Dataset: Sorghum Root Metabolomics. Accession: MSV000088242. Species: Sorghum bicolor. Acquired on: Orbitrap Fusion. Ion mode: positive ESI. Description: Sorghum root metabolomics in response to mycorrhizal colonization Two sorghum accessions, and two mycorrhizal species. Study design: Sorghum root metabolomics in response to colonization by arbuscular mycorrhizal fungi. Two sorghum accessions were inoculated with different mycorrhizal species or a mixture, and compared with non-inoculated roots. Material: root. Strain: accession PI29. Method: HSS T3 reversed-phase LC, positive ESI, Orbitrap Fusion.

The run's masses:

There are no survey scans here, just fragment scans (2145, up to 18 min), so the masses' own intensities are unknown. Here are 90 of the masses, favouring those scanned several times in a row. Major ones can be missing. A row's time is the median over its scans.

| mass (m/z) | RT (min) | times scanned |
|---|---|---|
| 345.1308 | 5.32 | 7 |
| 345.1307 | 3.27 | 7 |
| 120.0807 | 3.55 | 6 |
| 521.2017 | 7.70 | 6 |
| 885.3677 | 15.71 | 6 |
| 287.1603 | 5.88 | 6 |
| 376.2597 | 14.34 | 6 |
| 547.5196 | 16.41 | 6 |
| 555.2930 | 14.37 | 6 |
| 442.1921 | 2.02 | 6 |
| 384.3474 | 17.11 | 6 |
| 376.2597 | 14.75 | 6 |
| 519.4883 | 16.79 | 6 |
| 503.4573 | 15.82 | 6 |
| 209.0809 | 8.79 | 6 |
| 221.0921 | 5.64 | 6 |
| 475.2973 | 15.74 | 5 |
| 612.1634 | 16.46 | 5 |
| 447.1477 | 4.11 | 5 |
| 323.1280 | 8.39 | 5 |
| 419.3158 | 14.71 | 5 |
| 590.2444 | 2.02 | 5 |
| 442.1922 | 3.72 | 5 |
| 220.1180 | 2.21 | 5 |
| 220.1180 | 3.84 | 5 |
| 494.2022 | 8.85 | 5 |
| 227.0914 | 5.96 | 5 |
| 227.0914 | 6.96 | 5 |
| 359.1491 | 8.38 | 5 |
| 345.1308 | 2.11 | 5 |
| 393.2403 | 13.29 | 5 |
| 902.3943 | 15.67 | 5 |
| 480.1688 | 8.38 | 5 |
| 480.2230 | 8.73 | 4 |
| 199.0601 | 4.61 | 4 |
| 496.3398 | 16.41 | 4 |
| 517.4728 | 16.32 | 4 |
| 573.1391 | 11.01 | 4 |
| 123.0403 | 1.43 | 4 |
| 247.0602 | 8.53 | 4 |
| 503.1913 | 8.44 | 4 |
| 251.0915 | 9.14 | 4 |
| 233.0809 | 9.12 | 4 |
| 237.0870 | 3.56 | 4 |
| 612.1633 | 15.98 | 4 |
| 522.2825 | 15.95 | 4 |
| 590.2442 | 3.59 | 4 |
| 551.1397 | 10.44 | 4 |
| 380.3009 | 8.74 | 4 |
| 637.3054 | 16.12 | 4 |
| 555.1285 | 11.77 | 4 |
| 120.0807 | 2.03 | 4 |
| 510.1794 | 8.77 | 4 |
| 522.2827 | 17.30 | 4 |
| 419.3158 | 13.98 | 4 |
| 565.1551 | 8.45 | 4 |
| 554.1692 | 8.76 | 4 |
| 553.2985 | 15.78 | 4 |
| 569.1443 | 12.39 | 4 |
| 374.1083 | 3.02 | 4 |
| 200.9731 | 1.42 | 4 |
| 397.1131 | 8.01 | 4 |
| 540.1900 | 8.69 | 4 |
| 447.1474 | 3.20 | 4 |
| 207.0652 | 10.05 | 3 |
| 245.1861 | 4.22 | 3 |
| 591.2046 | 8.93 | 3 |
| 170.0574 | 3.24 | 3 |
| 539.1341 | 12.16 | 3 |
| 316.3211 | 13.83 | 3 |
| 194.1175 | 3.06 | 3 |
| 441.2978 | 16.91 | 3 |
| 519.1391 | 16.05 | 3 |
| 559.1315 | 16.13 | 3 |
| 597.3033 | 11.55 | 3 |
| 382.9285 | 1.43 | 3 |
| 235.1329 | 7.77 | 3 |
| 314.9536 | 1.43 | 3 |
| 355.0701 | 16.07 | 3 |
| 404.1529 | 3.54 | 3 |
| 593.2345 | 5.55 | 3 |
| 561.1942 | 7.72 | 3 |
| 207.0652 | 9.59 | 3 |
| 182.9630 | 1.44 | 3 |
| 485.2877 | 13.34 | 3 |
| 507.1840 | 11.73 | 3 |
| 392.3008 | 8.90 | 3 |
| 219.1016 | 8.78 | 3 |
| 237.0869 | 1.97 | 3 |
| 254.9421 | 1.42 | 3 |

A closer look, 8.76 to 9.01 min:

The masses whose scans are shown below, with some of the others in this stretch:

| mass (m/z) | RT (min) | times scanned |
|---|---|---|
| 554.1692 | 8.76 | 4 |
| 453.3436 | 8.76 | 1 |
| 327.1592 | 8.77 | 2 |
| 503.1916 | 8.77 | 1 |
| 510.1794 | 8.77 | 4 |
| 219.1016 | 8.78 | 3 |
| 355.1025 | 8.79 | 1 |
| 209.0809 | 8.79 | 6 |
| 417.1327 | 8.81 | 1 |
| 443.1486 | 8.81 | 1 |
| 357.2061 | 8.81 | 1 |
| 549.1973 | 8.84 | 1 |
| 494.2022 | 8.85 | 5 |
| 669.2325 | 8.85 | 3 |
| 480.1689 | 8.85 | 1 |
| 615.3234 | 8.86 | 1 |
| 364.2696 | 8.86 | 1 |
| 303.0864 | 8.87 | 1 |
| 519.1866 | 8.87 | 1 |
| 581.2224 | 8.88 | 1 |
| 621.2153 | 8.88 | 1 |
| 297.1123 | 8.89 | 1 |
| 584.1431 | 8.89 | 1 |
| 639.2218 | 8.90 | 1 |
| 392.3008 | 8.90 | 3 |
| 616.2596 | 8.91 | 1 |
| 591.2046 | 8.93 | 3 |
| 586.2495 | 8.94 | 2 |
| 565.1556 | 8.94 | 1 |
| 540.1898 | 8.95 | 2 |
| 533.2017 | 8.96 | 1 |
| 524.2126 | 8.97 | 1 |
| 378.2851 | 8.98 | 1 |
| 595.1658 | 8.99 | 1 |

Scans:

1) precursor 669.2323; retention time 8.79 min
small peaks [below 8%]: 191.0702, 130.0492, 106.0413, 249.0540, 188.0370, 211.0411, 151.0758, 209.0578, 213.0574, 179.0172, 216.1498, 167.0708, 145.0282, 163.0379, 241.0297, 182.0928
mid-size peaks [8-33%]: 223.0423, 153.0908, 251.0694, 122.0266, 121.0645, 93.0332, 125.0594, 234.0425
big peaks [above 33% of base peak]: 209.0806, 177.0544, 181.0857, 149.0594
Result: Small ions: 153.0908 C9H13O2+, 130.0492 C5H8NO3+, 125.0594 C7H9O2+, 121.0645 C8H9O+, 93.0332 C6H5O+.

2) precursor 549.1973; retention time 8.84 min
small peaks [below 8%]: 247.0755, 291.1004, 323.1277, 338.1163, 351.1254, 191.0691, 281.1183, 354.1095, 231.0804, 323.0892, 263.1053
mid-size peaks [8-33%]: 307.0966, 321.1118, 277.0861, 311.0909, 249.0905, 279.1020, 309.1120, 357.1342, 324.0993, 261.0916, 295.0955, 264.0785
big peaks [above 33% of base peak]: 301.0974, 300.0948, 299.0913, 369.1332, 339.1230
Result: Ion formula probably C27H33O12+.

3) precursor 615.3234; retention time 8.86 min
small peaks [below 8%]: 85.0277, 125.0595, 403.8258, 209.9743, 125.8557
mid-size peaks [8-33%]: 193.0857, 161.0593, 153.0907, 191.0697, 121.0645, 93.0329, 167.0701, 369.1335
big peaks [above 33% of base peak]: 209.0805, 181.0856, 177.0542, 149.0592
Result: Small ions: 167.0701 C9H11O3+, 153.0907 C9H13O2+, 125.0595 C7H9O2+, 121.0645 C8H9O+, 93.0329 C6H5O+, 85.0277 C4H5O2+. Formula candidates: C38H48O5P+, score 0.46; C28H47N4O11+, score 0.24.

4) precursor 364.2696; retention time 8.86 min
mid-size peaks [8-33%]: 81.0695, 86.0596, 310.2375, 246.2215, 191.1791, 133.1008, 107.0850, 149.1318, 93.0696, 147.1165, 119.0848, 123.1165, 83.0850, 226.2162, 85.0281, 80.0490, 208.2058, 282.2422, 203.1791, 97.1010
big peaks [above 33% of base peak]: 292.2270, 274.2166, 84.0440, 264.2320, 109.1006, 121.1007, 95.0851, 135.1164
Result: Ion C18H38NO6+, likely [M+H]+ of C18H37NO6; structure open. Estimated probability 0.98.
Structure candidates for C18H37NO6 [M+H]+, most likely first:
OCCCC(O)CCCCCCCCC(O)C1NC(CO)C(O)C1O (23%)
OCCCCC(O)CCCCCCCC(O)C1NC(CO)C(O)C1O (in silico) (6%)
OCCCC(O)C(O)CCCCCCCCC1NC(CO)C(O)C1O (4%)
other (67%)
Fragment ions:
310.2375 C18H32NO3+ (3 H2O lost)
292.2270 C18H30NO2+
282.2422 C17H32NO2+
274.2166 C18H28NO+
264.2320 C17H30NO+
246.2215 C17H28N+
226.2162 C14H28NO+ (C4H10O5 lost)
203.1791 C15H23+
191.1791 C14H23+
149.1318 C11H17+
147.1165 C11H15+
135.1164 C10H15+
133.1008 C10H13+
123.1165 C9H15+
121.1007 C9H13+
119.0848 C9H11+
109.1006 C8H13+
107.0850 C8H11+
97.1010 C7H13+
95.0851 C7H11+
93.0696 C7H9+
86.0596 C4H8NO+
85.0281 C4H5O2+
84.0440 C4H6NO+
83.0850 C6H11+
81.0695 C6H9+
80.0490 C5H6N+

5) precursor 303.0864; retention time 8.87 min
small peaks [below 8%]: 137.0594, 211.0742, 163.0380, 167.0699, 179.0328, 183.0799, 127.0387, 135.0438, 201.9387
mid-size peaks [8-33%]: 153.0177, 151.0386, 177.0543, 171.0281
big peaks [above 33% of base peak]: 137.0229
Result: Ion C16H15O6+, likely [M+H]+ of C16H14O6; structure open. Estimated probability 0.99.
Fragment ions:
177.0543 C10H9O3+ (C6H6O3 lost)
171.0281 C7H7O5+ (C9H8O lost)
153.0177 C7H5O4+ (C9H10O2 lost)
151.0386 C8H7O3+ (C8H8O3 lost)
137.0229 C7H5O3+ (C9H10O3 lost)

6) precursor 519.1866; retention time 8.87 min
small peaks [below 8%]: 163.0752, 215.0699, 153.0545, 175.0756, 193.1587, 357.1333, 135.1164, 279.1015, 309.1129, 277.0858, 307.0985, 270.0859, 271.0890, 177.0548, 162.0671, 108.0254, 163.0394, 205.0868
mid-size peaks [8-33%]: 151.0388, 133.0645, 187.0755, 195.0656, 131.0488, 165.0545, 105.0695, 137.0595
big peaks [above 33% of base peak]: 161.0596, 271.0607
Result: The ion is C26H31O11+. Estimated probability 0.98.
Fragment ions:
215.0699 C13H11O3+
187.0755 C12H11O2+
165.0545 C9H9O3+
163.0752 C10H11O2+
161.0596 C10H9O2+
151.0388 C8H7O3+
137.0595 C8H9O2+
133.0645 C9H9O+
131.0488 C9H7O+
105.0695 C8H9+

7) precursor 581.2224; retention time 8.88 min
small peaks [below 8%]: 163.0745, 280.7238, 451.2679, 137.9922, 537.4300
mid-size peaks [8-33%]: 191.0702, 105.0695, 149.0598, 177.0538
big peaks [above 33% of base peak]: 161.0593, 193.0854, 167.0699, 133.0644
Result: The ion is C28H37O13+. Estimated probability 1.00.
Fragment ions:
193.0854 C11H13O3+
191.0702 C11H11O3+
177.0538 C10H9O3+
167.0699 C9H11O3+
163.0745 C10H11O2+
161.0593 C10H9O2+
149.0598 C9H9O2+
133.0644 C9H9O+
105.0695 C8H9+

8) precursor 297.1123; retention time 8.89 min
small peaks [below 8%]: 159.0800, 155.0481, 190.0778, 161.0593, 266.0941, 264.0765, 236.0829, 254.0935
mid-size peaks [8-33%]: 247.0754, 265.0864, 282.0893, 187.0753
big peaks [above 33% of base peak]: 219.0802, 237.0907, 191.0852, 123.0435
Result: The ion is C18H17O4+. Estimated probability 0.99.
Structure candidates for C18H16O4 [M+H]+, most likely first:
COC(=O)C=Cc1ccc(C=Cc2ccc(O)c(O)c2)cc1 (29%)
other (71%)
Fragment ions:
247.0754 C17H11O2+
237.0907 C16H13O2+ (C2H4O2 lost)
219.0802 C16H11O+ (C2H6O3 lost)
191.0852 C15H11+ (C3H6O4 lost)
187.0753 C12H11O2+ (C6H6O2 lost)
161.0593 C10H9O2+ (C8H8O2 lost)
159.0800 C11H11O+ (C7H6O3 lost)
155.0481 C11H7O+ (C7H10O3 lost)
123.0435 C7H7O2+ (C11H10O2 lost)

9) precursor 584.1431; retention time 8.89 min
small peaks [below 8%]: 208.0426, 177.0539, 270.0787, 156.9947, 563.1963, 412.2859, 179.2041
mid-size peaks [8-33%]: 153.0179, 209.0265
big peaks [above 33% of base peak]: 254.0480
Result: Formula candidates: C25H30NO13S+, score 0.15.

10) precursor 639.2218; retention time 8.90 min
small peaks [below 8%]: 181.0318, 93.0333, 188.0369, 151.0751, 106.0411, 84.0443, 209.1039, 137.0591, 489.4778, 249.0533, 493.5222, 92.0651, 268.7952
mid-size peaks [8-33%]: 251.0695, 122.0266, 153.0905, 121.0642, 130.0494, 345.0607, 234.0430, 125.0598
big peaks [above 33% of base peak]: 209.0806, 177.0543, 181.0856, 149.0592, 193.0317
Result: Ion formula probably C29H39N2O12S+. Estimated probability 0.51.
Fragment ions:
234.0430 C8H12NO5S+
209.0806 C11H13O4+
193.0317 C10H9O2S+
188.0369 C7H10NO3S+
181.0856 C10H13O3+
181.0318 C9H9O2S+
177.0543 C10H9O3+
153.0905 C9H13O2+
151.0751 C9H11O2+
149.0592 C9H9O2+
130.0494 C5H8NO3+
125.0598 C7H9O2+
122.0266 C3H8NO2S+
121.0642 C8H9O+
93.0333 C6H5O+
84.0443 C4H6NO+

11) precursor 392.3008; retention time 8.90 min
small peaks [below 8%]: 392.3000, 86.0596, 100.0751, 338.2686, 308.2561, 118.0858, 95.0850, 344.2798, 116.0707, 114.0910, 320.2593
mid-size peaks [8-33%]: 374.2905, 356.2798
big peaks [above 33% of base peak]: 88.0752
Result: Ion C20H42NO6+, likely [M+H]+ of C20H41NO6; structure open. Estimated probability 0.90.
Fragment ions:
392.3000 precursor
338.2686 C20H36NO3+ (3 H2O lost)
100.0751 C5H10NO+
88.0752 C4H10NO+
86.0596 C4H8NO+

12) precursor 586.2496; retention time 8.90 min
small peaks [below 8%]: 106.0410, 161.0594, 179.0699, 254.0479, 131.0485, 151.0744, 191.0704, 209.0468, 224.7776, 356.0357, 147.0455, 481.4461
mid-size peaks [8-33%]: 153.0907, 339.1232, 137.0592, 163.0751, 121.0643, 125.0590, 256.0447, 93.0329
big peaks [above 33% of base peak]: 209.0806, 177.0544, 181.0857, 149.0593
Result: Tentatively Citrusin B, COc1cc(C(O)C(CO)Oc2c(OC)cc(C=CCO)cc2OC)ccc1OC1OC(CO)C(O)C(O)C1O or a related isomer (C27H36O13, [M+NH4]+). Estimated probability 0.52.
Structure candidates for C27H36O13 [M+NH4]+, most likely first:
Citrusin B, COc1cc(C(O)C(CO)Oc2c(OC)cc(C=CCO)cc2OC)ccc1OC1OC(CO)C(O)C(O)C1O (30%)
Guaiacylglycerol beta-sinapyl ether 7-O-glucoside, COc1cc(C(OC2OC(CO)C(O)C(O)C2O)C(CO)Oc2c(OC)cc(C=CCO)cc2OC)ccc1O (11%)
COc1cc(C(O)C(CO)Oc2c(OC)cc(C=CCOC3OC(CO)C(O)C(O)C3O)cc2OC)ccc1O (3%)
other (56%)
Fragment ions:
256.0447 C10H10NO7+
209.0806 C11H13O4+
181.0857 C10H13O3+
179.0699 C10H11O3+
177.0544 C10H9O3+
163.0751 C10H11O2+
161.0594 C10H9O2+
153.0907 C9H13O2+
151.0744 C9H11O2+
149.0593 C9H9O2+
137.0592 C8H9O2+
131.0485 C9H7O+
125.0590 C7H9O2+
121.0643 C8H9O+
93.0329 C6H5O+

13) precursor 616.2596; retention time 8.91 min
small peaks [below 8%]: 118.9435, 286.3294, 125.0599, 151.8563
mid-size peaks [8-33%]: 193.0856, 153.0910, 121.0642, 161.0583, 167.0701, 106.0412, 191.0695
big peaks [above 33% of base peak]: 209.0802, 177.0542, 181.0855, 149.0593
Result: Tentatively COc1cc(C=CCO)cc(OC)c1OC(CO)C(O)c1cc(OC)c(OC2OC(CO)C(O)C(O)C2O)c(OC)c1 or a related isomer (C28H38O14, [M+NH4]+). Estimated probability 0.52.
Structure candidates for C28H38O14 [M+NH4]+, most likely first:
COc1cc(C=CCO)cc(OC)c1OC(CO)C(O)c1cc(OC)c(OC2OC(CO)C(O)C(O)C2O)c(OC)c1 (11%)
COc1cc(C(O)C(COC2OC(CO)C(O)C(O)C2O)Oc2c(OC)cc(C=CCO)cc2OC)cc(OC)c1O (9%)
COc1cc(C(O)C(CO)Oc2c(OC)cc(C=CCOC3OC(CO)C(O)C(O)C3O)cc2OC)cc(OC)c1O (4%)
COc1cc(C(O)C(COC2C(O)OC(CO)C(O)C2O)Oc2c(OC)cc(C=CCO)cc2OC)cc(OC)c1O (3%)
other (73%)
Fragment ions:
209.0802 C11H13O4+
193.0856 C11H13O3+
191.0695 C11H11O3+
181.0855 C10H13O3+
177.0542 C10H9O3+
167.0701 C9H11O3+
161.0583 C10H9O2+
153.0910 C9H13O2+
149.0593 C9H9O2+
125.0599 C7H9O2+
121.0642 C8H9O+

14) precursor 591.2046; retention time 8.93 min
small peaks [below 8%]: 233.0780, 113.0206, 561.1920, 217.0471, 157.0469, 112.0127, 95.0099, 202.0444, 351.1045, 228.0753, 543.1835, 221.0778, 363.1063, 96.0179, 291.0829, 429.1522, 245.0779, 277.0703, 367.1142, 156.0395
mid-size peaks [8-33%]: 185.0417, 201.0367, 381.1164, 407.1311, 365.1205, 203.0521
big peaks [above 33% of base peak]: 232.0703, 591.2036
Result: Elutes with scan 12, and the two masses fit one molecule, C27H36O13, as [M+NH4]+ there and [M+Na]+ here. So this ion is probably C27H36NaO13+.
Structure candidates for C27H36O13 [M+Na]+, most likely first:
Guaiacylglycerol beta-sinapyl ether 7-O-glucoside, COc1cc(C(OC2OC(CO)C(O)C(O)C2O)C(CO)Oc2c(OC)cc(C=CCO)cc2OC)ccc1O (11%)
COc1cc(C(O)C(COC2OC(CO)C(O)C(O)C2O)Oc2c(OC)cc(C=CCO)cc2OC)ccc1O (7%)
Citrusin B, COc1cc(C(O)C(CO)Oc2c(OC)cc(C=CCO)cc2OC)ccc1OC1OC(CO)C(O)C(O)C1O (6%)
other (76%)
Fragment ions:
591.2036 precursor
561.1920 C26H34NaO12+ (CH2O lost)
407.1311 C18H24NaO9+ (C9H12O4 lost)
381.1164 C18H21O9+
365.1205 C16H22NaO8+
233.0780 C11H14NaO4+
232.0703 C11H13NaO4+•
203.0521 C6H12NaO6+
201.0367 C6H10NaO6+
185.0417 C6H10NaO5+
113.0206 C3H6NaO3+

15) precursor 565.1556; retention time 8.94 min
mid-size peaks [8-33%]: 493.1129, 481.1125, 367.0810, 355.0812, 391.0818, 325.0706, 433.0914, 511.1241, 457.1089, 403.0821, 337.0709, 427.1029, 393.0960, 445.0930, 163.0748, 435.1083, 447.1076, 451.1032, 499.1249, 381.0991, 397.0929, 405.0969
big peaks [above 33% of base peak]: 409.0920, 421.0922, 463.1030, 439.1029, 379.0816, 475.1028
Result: The ion is C26H29O14+.

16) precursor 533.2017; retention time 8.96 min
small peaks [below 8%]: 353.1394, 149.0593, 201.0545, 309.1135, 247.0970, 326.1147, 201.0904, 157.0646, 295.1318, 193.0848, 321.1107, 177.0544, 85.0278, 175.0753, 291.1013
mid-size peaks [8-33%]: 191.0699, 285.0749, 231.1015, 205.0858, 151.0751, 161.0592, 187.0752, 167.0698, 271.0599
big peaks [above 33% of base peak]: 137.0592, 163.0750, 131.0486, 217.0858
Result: The ion is C27H33O11+. Estimated probability 0.95.
Fragment ions:
321.1107 C20H17O4+
295.1318 C19H19O3+
291.1013 C19H15O3+
285.0749 C16H13O5+
271.0599 C15H11O5+
231.1015 C14H15O3+
217.0858 C13H13O3+
205.0858 C12H13O3+
201.0904 C13H13O2+
201.0545 C12H9O3+
193.0848 C11H13O3+
191.0699 C11H11O3+
187.0752 C12H11O2+
177.0544 C10H9O3+
175.0753 C11H11O2+
167.0698 C9H11O3+
163.0750 C10H11O2+
161.0592 C10H9O2+
157.0646 C11H9O+
151.0751 C9H11O2+
149.0593 C9H9O2+
137.0592 C8H9O2+
131.0486 C9H7O+
85.0278 C4H5O2+

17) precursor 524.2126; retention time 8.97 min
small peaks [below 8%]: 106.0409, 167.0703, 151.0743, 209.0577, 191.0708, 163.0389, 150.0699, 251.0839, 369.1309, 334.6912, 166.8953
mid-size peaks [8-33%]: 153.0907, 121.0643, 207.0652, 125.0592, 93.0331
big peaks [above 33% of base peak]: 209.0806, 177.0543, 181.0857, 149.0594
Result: Ion C25H34NO11+, likely [M+NH4]+ of C25H30O11; structure open. Estimated probability 0.91.
Fragment ions:
209.0806 C11H13O4+
207.0652 C11H11O4+
181.0857 C10H13O3+
177.0543 C10H9O3+
167.0703 C9H11O3+
153.0907 C9H13O2+
149.0594 C9H9O2+
125.0592 C7H9O2+
121.0643 C8H9O+
93.0331 C6H5O+

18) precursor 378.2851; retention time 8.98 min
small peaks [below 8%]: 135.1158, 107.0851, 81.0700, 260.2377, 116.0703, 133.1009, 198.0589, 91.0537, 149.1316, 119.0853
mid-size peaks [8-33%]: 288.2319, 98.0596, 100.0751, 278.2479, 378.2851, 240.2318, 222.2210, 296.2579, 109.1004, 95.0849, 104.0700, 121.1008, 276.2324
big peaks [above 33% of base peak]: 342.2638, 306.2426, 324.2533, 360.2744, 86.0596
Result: Ion C19H40NO6+, likely [M+H]+ of C19H39NO6; structure open. Estimated probability 0.97.
Structure candidates for C19H39NO6 [M+H]+, most likely first:
OCCCCC(O)CCCCCCCCC(O)C1NC(CO)C(O)C1O (in silico) (6%)
OCCCC(O)CCCCCCCCCC(O)C1NC(CO)C(O)C1O (in silico) (4%)
other (90%)
Fragment ions:
378.2851 precursor
342.2638 C19H36NO4+ (2 H2O lost)
306.2426 C19H32NO2+
296.2579 C18H34NO2+
288.2319 C19H30NO+
278.2479 C18H32NO+
240.2318 C15H30NO+ (C4H10O5 lost)
135.1158 C10H15+
133.1009 C10H13+
121.1008 C9H13+
116.0703 C5H10NO2+
109.1004 C8H13+
107.0851 C8H11+
104.0700 C4H10NO2+
100.0751 C5H10NO+
98.0596 C5H8NO+
95.0849 C7H11+
91.0537 C7H7+
86.0596 C4H8NO+
81.0700 C6H9+

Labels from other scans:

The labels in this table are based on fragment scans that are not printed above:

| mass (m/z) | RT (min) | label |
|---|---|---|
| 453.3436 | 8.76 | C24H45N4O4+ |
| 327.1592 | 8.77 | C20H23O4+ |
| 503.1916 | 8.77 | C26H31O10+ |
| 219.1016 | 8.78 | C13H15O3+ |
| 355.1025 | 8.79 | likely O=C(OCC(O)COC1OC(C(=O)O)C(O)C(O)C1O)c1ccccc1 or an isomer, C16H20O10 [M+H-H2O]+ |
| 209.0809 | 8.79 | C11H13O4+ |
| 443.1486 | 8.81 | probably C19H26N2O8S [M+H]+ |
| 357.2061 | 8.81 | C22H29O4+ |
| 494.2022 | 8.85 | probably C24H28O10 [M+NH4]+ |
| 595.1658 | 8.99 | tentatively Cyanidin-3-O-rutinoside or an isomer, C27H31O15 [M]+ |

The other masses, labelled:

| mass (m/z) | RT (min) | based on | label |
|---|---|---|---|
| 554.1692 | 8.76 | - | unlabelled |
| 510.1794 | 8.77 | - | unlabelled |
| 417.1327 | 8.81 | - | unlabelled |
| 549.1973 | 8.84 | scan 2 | tentatively C27H33O12+ |
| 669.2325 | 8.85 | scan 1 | unlabelled |
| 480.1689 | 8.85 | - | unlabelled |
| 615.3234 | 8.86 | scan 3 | unlabelled |
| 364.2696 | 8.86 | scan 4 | probably C18H37NO6 [M+H]+ |
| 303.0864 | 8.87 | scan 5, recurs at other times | probably C16H14O6 [M+H]+ (perhaps background, or a peak's tail) |
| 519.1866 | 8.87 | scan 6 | C26H31O11+ |
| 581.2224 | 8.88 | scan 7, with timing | probably [M+H-H2O]+ of the molecule that gives 616.2596 (C28H38O14) |
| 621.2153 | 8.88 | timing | probably [M+Na]+ of the molecule that gives 616.2596 (C28H38O14) |
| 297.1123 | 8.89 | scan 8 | C18H17O4+ |
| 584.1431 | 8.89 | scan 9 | unlabelled |
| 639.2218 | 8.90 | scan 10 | tentatively C29H39N2O12S+ |
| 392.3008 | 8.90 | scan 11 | probably C20H41NO6 [M+H]+ |
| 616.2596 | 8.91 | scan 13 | tentatively COc1cc(C=CCO)cc(OC)c1OC(CO)C(O)c1cc(OC)c(OC2OC(CO)C(O)C(O)C2O)c(OC)c1 or an isomer, C28H38O14 [M+NH4]+ |
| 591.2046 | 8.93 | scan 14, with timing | probably [M+Na]+ of the molecule that gives 586.2495 (tentatively Citrusin B or an isomer) |
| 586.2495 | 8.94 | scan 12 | tentatively Citrusin B or an isomer, C27H36O13 [M+NH4]+ |
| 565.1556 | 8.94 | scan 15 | probably C26H29O14+ |
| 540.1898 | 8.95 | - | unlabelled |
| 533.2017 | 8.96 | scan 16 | C27H33O11+ |
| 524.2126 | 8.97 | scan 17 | probably C25H30O11 [M+NH4]+ |
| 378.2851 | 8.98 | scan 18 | probably C19H39NO6 [M+H]+ |

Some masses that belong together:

- At 8.91 min, 3 masses probably come from one molecule, tentatively COc1cc(C=CCO)cc(OC)c1OC(CO)C(O)c1cc(OC)c(OC2OC(CO)C(O)C(O)C2O)c(OC)c1 or an isomer (C28H38O14): 616.2596 [M+NH4]+, 621.2153 [M+Na]+ and 581.2224 [M+H-H2O]+.
- At 8.94 min, 2 masses probably come from one molecule, tentatively Citrusin B or an isomer (C27H36O13): 586.2495 [M+NH4]+ and 591.2046 [M+Na]+.